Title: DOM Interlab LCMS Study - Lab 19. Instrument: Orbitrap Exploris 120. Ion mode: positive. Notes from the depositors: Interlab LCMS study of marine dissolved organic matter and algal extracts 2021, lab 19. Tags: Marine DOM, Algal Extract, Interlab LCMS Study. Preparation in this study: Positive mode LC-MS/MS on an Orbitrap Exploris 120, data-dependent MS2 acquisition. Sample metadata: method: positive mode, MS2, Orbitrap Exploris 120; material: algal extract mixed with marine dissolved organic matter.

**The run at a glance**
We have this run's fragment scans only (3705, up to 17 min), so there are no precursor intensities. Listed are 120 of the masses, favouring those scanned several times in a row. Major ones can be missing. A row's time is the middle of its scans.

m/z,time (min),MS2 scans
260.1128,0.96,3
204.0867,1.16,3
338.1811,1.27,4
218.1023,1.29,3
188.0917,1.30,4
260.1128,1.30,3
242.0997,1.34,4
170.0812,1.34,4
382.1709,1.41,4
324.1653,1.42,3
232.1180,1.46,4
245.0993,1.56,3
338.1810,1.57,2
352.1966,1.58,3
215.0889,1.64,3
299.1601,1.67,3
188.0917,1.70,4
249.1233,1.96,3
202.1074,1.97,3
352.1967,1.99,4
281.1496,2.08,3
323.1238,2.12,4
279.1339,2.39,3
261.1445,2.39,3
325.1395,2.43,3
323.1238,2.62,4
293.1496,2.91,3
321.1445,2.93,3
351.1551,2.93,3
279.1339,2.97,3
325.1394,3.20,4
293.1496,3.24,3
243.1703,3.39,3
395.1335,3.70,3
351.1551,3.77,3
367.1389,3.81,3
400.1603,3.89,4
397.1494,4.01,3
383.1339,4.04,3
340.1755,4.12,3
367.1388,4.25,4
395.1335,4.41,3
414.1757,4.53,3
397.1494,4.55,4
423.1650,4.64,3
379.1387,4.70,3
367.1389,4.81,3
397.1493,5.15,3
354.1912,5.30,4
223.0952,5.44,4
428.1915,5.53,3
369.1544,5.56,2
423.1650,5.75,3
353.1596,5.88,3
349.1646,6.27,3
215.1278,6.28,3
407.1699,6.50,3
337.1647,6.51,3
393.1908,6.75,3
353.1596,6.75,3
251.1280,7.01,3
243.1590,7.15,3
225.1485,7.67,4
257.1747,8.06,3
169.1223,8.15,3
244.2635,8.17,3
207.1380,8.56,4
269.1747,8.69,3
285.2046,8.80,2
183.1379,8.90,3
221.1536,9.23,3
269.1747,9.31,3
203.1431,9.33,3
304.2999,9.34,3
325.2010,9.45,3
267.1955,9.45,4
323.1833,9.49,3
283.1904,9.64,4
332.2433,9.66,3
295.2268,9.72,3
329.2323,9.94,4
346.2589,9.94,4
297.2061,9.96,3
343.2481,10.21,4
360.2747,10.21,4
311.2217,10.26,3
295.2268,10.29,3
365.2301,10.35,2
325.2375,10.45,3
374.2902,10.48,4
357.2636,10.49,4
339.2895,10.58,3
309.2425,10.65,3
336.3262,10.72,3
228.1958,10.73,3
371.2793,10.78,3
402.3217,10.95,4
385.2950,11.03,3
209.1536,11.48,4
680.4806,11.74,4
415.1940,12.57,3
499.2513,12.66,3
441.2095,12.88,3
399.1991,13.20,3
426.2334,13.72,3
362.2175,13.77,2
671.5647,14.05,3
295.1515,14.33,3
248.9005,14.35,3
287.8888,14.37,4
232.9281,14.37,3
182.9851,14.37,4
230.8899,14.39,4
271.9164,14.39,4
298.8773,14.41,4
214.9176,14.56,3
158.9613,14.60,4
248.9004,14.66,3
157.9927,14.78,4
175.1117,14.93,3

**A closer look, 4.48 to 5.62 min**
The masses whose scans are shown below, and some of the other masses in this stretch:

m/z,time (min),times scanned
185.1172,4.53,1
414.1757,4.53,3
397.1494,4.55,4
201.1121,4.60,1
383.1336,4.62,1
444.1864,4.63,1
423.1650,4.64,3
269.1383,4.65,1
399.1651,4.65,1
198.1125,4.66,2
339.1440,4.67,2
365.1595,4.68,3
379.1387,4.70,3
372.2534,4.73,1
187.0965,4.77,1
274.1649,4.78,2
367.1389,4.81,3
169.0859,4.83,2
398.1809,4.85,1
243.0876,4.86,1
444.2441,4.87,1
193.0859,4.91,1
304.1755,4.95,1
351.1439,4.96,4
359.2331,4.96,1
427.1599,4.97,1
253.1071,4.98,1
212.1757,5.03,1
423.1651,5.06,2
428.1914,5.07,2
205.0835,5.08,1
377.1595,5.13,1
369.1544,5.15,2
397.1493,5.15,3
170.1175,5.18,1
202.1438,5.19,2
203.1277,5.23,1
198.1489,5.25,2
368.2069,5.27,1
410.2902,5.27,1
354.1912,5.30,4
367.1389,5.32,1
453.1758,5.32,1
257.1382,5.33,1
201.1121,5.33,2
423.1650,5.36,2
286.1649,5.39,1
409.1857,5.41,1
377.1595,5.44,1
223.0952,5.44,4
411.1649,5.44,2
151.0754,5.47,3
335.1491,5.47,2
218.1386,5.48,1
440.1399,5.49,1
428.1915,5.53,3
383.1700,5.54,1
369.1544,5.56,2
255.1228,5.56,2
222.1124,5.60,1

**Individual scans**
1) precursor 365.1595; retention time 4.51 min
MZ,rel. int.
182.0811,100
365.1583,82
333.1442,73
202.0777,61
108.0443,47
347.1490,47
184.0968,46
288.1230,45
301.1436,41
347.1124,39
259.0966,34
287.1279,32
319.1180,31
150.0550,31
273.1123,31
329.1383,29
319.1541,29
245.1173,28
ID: C19H25O7+; most likely C19H24O7 as [M+H]+. No structure assigned.
Peak assignments: 245.1173: C15H17O3+; 259.0966: C15H15O4+; 273.1123: C16H17O4+ (C3H8O3 lost); 287.1279: C17H19O4+ (C2H6O3 lost); 301.1436: C18H21O4+ (CH2O2 + H2O lost); 319.1180: C17H19O6+ (C2H6O lost); 319.1541: C18H23O5+ (CH2O2 lost); 329.1383: C19H21O5+ (2 H2O lost); 347.1490: C19H23O6+ (H2O lost); 365.1583: C19H25O7+ (precursor)

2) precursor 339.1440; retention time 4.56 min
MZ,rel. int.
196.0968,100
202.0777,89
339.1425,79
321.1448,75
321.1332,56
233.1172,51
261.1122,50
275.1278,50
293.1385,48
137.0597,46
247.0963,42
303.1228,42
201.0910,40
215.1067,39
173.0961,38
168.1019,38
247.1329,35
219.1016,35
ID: C17H23O7+; most likely C17H22O7 as [M+H]+. No structure assigned.
Peak assignments: 137.0597: C8H9O2+; 173.0961: C12H13O+; 201.0910: C13H13O2+; 215.1067: C14H15O2+; 219.1016: C13H15O3+; 233.1172: C14H17O3+; 247.0963: C14H15O4+ (C3H8O3 lost); 247.1329: C15H19O3+ (C2H4O4 lost); 261.1122: C15H17O4+ (C2H6O3 lost); 275.1278: C16H19O4+ (CH2O2 + H2O lost); 293.1385: C16H21O5+ (CH2O2 lost); 303.1228: C17H19O5+ (2 H2O lost); 321.1332: C17H21O6+ (H2O lost); 339.1425: C17H23O7+ (precursor)

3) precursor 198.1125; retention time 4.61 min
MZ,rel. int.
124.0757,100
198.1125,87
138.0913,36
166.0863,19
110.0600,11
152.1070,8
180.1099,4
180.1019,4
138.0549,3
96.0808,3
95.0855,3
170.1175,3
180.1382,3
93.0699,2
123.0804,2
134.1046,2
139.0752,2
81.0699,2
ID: C10H16NO3+; most likely C10H15NO3 as [M+H]+. No structure assigned.
Peak assignments: 110.0600: C6H8NO+ (C4H8O2 lost); 124.0757: C7H10NO+ (C3H6O2 lost); 138.0913: C8H12NO+ (C2H4O2 lost); 152.1070: C9H14NO+ (CH2O2 lost); 166.0863: C9H12NO2+ (CH4O lost); 198.1125: C10H16NO3+ (precursor)

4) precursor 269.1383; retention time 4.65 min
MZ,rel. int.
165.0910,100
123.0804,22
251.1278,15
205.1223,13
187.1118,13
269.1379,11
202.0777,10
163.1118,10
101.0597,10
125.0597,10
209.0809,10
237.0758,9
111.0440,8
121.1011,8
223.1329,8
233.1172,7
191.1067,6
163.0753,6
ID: The ion is C14H21O5+.
Peak assignments: 101.0597: C5H9O2+; 111.0440: C6H7O2+; 125.0597: C7H9O2+; 163.0753: C10H11O2+; 163.1118: C11H15O+; 165.0910: C10H13O2+; 187.1118: C13H15O+; 191.1067: C12H15O2+ (C2H6O3 lost); 205.1223: C13H17O2+ (CH2O2 + H2O lost); 209.0809: C11H13O4+ (C3H8O lost); 223.1329: C13H19O3+ (CH2O2 lost); 233.1172: C14H17O3+ (2 H2O lost); 251.1278: C14H19O4+ (H2O lost); 269.1379: C14H21O5+ (precursor)

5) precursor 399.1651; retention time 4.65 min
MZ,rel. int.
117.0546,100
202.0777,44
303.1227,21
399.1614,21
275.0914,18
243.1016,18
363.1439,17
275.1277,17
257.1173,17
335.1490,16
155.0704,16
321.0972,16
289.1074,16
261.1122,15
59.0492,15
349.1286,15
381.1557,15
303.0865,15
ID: C19H27O9+; most likely C19H26O9 as [M+H]+. No structure assigned.
Peak assignments: 59.0492: C3H7O+; 117.0546: C5H9O3+; 155.0704: C8H11O3+; 257.1173: C16H17O3+; 261.1122: C15H17O4+; 275.1277: C16H19O4+; 289.1074: C16H17O5+; 303.0865: C16H15O6+; 303.1227: C17H19O5+; 321.0972: C16H17O7+; 335.1490: C18H23O6+ (CH2O2 + H2O lost); 349.1286: C18H21O7+; 363.1439: C19H23O7+ (2 H2O lost); 399.1614: C19H27O9+ (precursor)

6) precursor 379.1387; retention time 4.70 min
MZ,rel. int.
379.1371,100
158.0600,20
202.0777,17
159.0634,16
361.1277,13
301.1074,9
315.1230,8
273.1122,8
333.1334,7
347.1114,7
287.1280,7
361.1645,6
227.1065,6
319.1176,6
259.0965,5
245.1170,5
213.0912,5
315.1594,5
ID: C19H23O8+; most likely C19H22O8 as [M+H]+. No structure assigned. This scan alone may not settle the call.
Peak assignments: 213.0912: C14H13O2+; 227.1065: C15H15O2+; 245.1170: C15H17O3+; 259.0965: C15H15O4+; 273.1122: C16H17O4+; 287.1280: C17H19O4+ (C2H4O4 lost); 301.1074: C17H17O5+ (C2H6O3 lost); 315.1230: C18H19O5+ (CH2O2 + H2O lost); 319.1176: C17H19O6+ (C2H4O2 lost); 333.1334: C18H21O6+ (CH2O2 lost); 361.1277: C19H21O7+ (H2O lost); 379.1371: C19H23O8+ (precursor)

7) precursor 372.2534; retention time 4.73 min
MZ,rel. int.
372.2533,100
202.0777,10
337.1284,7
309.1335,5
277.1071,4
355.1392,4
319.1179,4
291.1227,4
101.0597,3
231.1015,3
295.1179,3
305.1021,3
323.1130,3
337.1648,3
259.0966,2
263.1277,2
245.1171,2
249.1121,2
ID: Best ion formula, uncertain: C23H34NO3+.

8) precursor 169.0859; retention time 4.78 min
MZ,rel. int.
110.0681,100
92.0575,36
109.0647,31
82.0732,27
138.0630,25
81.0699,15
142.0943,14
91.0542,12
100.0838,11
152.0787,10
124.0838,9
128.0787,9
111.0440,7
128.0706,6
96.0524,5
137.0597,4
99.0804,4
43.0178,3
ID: C9H13O3+; most likely C9H12O3 as [M+H]+. No structure assigned. Much of the strong signal is not assigned to this ion.

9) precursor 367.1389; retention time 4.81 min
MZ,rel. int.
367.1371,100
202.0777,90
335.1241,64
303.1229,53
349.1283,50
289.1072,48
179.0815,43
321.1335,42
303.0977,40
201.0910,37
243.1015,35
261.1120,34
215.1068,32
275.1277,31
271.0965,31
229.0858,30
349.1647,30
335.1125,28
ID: C18H23O8+; most likely C18H22O8 as [M+H]+. No structure assigned.
Peak assignments: 201.0910: C13H13O2+; 215.1068: C14H15O2+; 229.0858: C14H13O3+; 243.1015: C15H15O3+; 261.1120: C15H17O4+; 271.0965: C16H15O4+; 275.1277: C16H19O4+ (C2H4O4 lost); 289.1072: C16H17O5+ (C2H6O3 lost); 303.1229: C17H19O5+ (CH2O2 + H2O lost); 321.1335: C17H21O6+ (CH2O2 lost); 335.1125: C17H19O7+ (CH4O lost); 349.1283: C18H21O7+ (H2O lost); 367.1371: C18H23O8+ (precursor)

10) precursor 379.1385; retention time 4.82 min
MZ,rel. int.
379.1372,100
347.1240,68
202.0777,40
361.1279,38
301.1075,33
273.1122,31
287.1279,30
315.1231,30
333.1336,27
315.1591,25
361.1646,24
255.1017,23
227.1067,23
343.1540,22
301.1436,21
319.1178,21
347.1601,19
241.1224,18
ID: C19H23O8+; most likely C19H22O8 as [M+H]+. No structure assigned.
Peak assignments: 227.1067: C15H15O2+; 241.1224: C16H17O2+; 255.1017: C16H15O3+; 273.1122: C16H17O4+; 287.1279: C17H19O4+ (C2H4O4 lost); 301.1075: C17H17O5+ (C2H6O3 lost); 301.1436: C18H21O4+ (CH2O4 lost); 315.1231: C18H19O5+ (CH2O2 + H2O lost); 319.1178: C17H19O6+ (C2H4O2 lost); 333.1336: C18H21O6+ (CH2O2 lost); 361.1279: C19H21O7+ (H2O lost); 379.1372: C19H23O8+ (precursor)

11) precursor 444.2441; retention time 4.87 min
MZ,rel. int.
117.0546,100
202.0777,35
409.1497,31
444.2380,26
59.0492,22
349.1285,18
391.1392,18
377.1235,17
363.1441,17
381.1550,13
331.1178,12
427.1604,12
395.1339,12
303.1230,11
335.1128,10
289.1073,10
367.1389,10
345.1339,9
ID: Tentatively COC(=O)COCCOCCOCCOCCOCCOCCOCC(=O)OC or a related isomer (C18H34O11, [M+NH4]+).

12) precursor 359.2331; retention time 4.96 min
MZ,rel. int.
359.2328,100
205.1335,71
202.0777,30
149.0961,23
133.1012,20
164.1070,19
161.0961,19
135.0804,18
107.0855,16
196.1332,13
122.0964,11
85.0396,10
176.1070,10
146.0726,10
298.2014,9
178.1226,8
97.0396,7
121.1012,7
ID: C21H31N2O3+; most likely C21H30N2O3 as [M+H]+. No structure assigned.
Peak assignments: 85.0396: C3H5N2O+; 97.0396: C4H5N2O+; 107.0855: C8H11+; 122.0964: C8H12N+; 133.1012: C10H13+; 135.0804: C9H11O+; 146.0726: C10H10O+•; 149.0961: C10H13O+; 161.0961: C11H13O+; 164.1070: C10H14NO+; 176.1070: C11H14NO+; 178.1226: C11H16NO+; 196.1332: C11H18NO2+; 205.1335: C12H17N2O+; 359.2328: C21H31N2O3+ (precursor)

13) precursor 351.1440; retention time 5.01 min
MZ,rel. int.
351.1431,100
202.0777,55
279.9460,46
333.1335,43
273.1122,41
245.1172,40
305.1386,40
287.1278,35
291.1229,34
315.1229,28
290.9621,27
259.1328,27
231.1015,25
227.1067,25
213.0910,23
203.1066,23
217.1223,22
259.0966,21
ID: C18H23O7+; most likely C18H22O7 as [M+H]+. No structure assigned.
Peak assignments: 203.1066: C13H15O2+; 213.0910: C14H13O2+; 217.1223: C14H17O2+; 227.1067: C15H15O2+; 231.1015: C14H15O3+; 245.1172: C15H17O3+; 259.0966: C15H15O4+ (C3H8O3 lost); 259.1328: C16H19O3+ (C2H4O4 lost); 273.1122: C16H17O4+ (C2H6O3 lost); 287.1278: C17H19O4+ (CH2O2 + H2O lost); 291.1229: C16H19O5+ (C2H4O2 lost); 305.1386: C17H21O5+ (CH2O2 lost); 315.1229: C18H19O5+ (2 H2O lost); 333.1335: C18H21O6+ (H2O lost); 351.1431: C18H23O7+ (precursor)

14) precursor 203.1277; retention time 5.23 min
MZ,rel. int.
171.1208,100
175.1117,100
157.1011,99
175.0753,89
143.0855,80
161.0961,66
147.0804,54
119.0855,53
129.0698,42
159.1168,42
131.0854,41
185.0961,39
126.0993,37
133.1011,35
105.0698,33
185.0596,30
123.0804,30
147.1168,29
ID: The ion is C10H19O4+. This scan alone may not settle the call.

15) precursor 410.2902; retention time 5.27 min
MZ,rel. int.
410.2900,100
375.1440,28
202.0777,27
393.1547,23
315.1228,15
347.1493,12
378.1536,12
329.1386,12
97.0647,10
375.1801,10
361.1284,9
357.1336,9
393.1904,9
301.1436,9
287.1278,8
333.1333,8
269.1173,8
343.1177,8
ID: Best ion formula, uncertain: C23H40NO5+.

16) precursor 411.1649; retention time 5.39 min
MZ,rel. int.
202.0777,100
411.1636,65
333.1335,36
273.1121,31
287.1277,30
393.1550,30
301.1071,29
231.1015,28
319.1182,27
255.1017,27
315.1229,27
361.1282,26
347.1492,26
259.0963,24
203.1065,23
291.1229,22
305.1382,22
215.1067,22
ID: The ion is C20H27O9+.
Peak assignments: 203.1065: C13H15O2+; 215.1067: C14H15O2+; 231.1015: C14H15O3+; 259.0963: C15H15O4+; 273.1121: C16H17O4+; 287.1277: C17H19O4+; 291.1229: C16H19O5+; 301.1071: C17H17O5+; 305.1382: C17H21O5+; 315.1229: C18H19O5+; 319.1182: C17H19O6+ (C3H8O3 lost); 333.1335: C18H21O6+ (C2H6O3 lost); 347.1492: C19H23O6+ (CH2O2 + H2O lost); 361.1282: C19H21O7+; 393.1550: C20H25O8+ (H2O lost); 411.1636: C20H27O9+ (precursor)

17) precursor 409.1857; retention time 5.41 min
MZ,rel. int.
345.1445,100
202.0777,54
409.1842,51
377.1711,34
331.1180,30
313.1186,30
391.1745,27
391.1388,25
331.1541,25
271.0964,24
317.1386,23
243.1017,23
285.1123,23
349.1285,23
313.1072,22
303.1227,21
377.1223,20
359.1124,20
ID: C21H29O8+; most likely C21H28O8 as [M+H]+. No structure assigned.
Peak assignments: 243.1017: C15H15O3+; 303.1227: C17H19O5+; 313.1072: C18H17O5+; 317.1386: C18H21O5+ (C3H8O3 lost); 331.1180: C18H19O6+; 331.1541: C19H23O5+ (C2H6O3 lost); 349.1285: C18H21O7+ (C3H8O lost); 391.1745: C21H27O7+ (H2O lost); 409.1842: C21H29O8+ (precursor)

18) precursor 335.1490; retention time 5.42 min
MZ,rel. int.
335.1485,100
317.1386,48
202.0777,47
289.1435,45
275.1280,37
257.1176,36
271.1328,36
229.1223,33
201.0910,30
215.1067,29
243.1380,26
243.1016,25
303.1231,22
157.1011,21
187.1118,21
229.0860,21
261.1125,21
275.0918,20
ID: The ion is C18H23O6+.
Peak assignments: 157.1011: C12H13+; 187.1118: C13H15O+; 201.0910: C13H13O2+; 215.1067: C14H15O2+; 229.0860: C14H13O3+; 229.1223: C15H17O2+; 243.1016: C15H15O3+ (C3H8O3 lost); 243.1380: C16H19O2+ (C2H4O4 lost); 257.1176: C16H17O3+ (C2H6O3 lost); 261.1125: C15H17O4+ (C3H6O2 lost); 271.1328: C17H19O3+ (CH2O2 + H2O lost); 275.0918: C15H15O5+ (C3H8O lost); 275.1280: C16H19O4+ (C2H4O2 lost); 289.1435: C17H21O4+ (CH2O2 lost); 303.1231: C17H19O5+ (CH4O lost); 317.1386: C18H21O5+ (H2O lost); 335.1485: C18H23O6+ (precursor)

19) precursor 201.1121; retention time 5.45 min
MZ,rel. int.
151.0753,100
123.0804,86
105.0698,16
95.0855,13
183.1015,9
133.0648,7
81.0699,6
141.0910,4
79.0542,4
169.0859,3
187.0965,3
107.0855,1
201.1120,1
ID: The ion is C10H17O4+.
Peak assignments: 81.0699: C6H9+; 95.0855: C7H11+; 105.0698: C8H9+; 133.0648: C9H9O+; 141.0910: C8H13O2+ (C2H4O2 lost); 151.0753: C9H11O2+; 183.1015: C10H15O3+ (H2O lost); 201.1120: C10H17O4+ (precursor)

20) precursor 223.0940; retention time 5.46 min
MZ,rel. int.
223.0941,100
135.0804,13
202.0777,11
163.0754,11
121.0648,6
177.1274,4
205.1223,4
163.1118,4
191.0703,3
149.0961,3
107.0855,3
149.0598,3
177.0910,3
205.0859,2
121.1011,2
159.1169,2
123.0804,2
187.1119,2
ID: C10H16NaO4+; most likely C10H16O4 as [M+Na]+. No structure assigned.
Peak assignments: 107.0855: C8H11+; 121.0648: C8H9O+; 135.0804: C9H11O+; 149.0598: C9H9O2+; 149.0961: C10H13O+; 163.0754: C10H11O2+; 223.0941: C10H16NaO4+ (precursor)

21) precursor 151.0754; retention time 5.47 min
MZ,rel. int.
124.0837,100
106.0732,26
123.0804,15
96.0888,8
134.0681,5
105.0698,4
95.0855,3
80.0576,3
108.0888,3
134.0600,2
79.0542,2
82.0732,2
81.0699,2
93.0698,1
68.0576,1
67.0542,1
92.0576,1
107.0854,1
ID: The ion is C9H11O2+. Possibly formed in the source. Much of the strong signal is not assigned to this ion.

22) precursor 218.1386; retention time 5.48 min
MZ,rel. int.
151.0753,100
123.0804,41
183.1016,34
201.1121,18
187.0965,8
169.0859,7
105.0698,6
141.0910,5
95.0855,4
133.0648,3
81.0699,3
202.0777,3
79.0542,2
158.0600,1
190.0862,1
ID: The ion is C10H20NO4+.
Peak assignments: 95.0855: C7H11+; 105.0698: C8H9+; 141.0910: C8H13O2+ (C2H7NO2 lost); 151.0753: C9H11O2+; 169.0859: C9H13O3+; 183.1016: C10H15O3+ (H2O + NH3 lost); 187.0965: C9H15O4+ (CH5N lost); 201.1121: C10H17O4+ (NH3 lost)

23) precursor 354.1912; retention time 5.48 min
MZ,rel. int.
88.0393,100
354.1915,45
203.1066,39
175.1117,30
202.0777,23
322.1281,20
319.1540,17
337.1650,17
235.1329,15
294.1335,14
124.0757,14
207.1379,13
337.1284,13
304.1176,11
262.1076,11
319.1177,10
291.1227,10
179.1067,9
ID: C18H28NO6+; most likely C18H27NO6 as [M+H]+. No structure assigned. Likely class: Carboxylic acids and derivatives.
Peak assignments: 88.0393: C3H6NO2+; 124.0757: C7H10NO+; 175.1117: C12H15O+; 179.1067: C11H15O2+; 203.1066: C13H15O2+; 207.1379: C13H19O2+; 235.1329: C14H19O3+; 291.1227: C16H19O5+; 294.1335: C15H20NO5+ (C3H8O lost); 319.1540: C18H23O5+ (H2O + NH3 lost); 337.1650: C18H25O6+ (NH3 lost); 354.1915: C18H28NO6+ (precursor)

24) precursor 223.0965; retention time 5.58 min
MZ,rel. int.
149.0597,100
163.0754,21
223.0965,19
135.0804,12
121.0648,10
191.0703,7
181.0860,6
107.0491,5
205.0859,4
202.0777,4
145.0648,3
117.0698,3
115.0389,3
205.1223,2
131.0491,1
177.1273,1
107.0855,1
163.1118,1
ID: The ion is C12H15O4+.
Peak assignments: 107.0491: C7H7O+; 121.0648: C8H9O+; 135.0804: C9H11O+ (C3H4O3 lost); 149.0597: C9H9O2+ (C3H6O2 lost); 163.0754: C10H11O2+ (C2H4O2 lost); 181.0860: C10H13O3+ (C2H2O lost); 191.0703: C11H11O3+ (CH4O lost); 223.0965: C12H15O4+ (precursor)

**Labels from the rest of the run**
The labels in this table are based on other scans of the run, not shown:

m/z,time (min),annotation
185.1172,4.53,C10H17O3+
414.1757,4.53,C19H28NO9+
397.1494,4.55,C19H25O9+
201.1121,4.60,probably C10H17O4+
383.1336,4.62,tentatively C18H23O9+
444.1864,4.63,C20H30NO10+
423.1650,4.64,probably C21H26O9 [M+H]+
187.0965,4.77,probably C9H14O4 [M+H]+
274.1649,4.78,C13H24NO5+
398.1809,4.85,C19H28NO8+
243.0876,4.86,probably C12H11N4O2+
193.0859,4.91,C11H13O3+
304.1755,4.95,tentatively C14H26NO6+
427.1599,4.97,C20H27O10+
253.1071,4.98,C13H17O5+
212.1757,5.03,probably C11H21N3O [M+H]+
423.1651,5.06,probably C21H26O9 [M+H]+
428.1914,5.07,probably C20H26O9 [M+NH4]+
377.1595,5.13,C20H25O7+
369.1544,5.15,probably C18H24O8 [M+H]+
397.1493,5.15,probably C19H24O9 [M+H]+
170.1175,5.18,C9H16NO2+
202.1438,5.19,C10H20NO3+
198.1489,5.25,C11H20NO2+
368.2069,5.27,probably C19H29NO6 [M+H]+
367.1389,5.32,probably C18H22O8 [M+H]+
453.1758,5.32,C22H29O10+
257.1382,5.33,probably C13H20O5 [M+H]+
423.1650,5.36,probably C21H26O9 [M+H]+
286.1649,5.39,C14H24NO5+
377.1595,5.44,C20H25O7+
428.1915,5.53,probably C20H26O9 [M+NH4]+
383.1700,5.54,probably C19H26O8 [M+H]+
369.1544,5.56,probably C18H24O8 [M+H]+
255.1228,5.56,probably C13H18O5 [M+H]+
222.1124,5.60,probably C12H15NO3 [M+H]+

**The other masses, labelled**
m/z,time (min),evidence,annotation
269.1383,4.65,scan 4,C14H21O5+
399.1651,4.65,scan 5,probably C19H26O9 [M+H]+
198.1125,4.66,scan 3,probably C10H15NO3 [M+H]+
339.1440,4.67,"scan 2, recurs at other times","probably C17H22O7 [M+H]+ (perhaps background, or a peak's tail)"
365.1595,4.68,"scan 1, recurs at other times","probably C19H24O7 [M+H]+ (perhaps background, or a peak's tail)"
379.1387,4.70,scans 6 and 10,probably C19H22O8 [M+H]+
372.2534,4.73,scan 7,tentatively C23H34NO3+
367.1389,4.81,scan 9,probably C18H22O8 [M+H]+
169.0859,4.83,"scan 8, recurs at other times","probably C9H12O3 [M+H]+ (the spectrum may be mixed) (perhaps background, or a peak's tail)"
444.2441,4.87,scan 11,"tentatively COC(=O)COCCOCCOCCOCCOCCOCCOCC(=O)OC or an isomer, C18H34O11 [M+NH4]+, usually a lab contaminant"
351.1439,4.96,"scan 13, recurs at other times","probably C18H22O7 [M+H]+ (perhaps background, or a peak's tail)"
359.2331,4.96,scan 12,probably C21H30N2O3 [M+H]+
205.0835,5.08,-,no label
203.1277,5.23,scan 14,probably C10H19O4+
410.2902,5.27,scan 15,tentatively C23H40NO5+
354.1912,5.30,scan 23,probably C18H27NO6 [M+H]+
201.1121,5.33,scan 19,C10H17O4+
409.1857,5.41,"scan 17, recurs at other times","probably C21H28O8 [M+H]+ (perhaps background, or a peak's tail)"
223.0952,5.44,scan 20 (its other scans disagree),probably C10H16O4 [M+Na]+
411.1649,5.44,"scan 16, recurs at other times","C20H27O9+ (perhaps background, or a peak's tail)"
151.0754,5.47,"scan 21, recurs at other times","probably C9H11O2+ (the spectrum may be mixed) (perhaps background, or a peak's tail)"
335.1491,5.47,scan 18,C18H23O6+
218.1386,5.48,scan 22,C10H20NO4+
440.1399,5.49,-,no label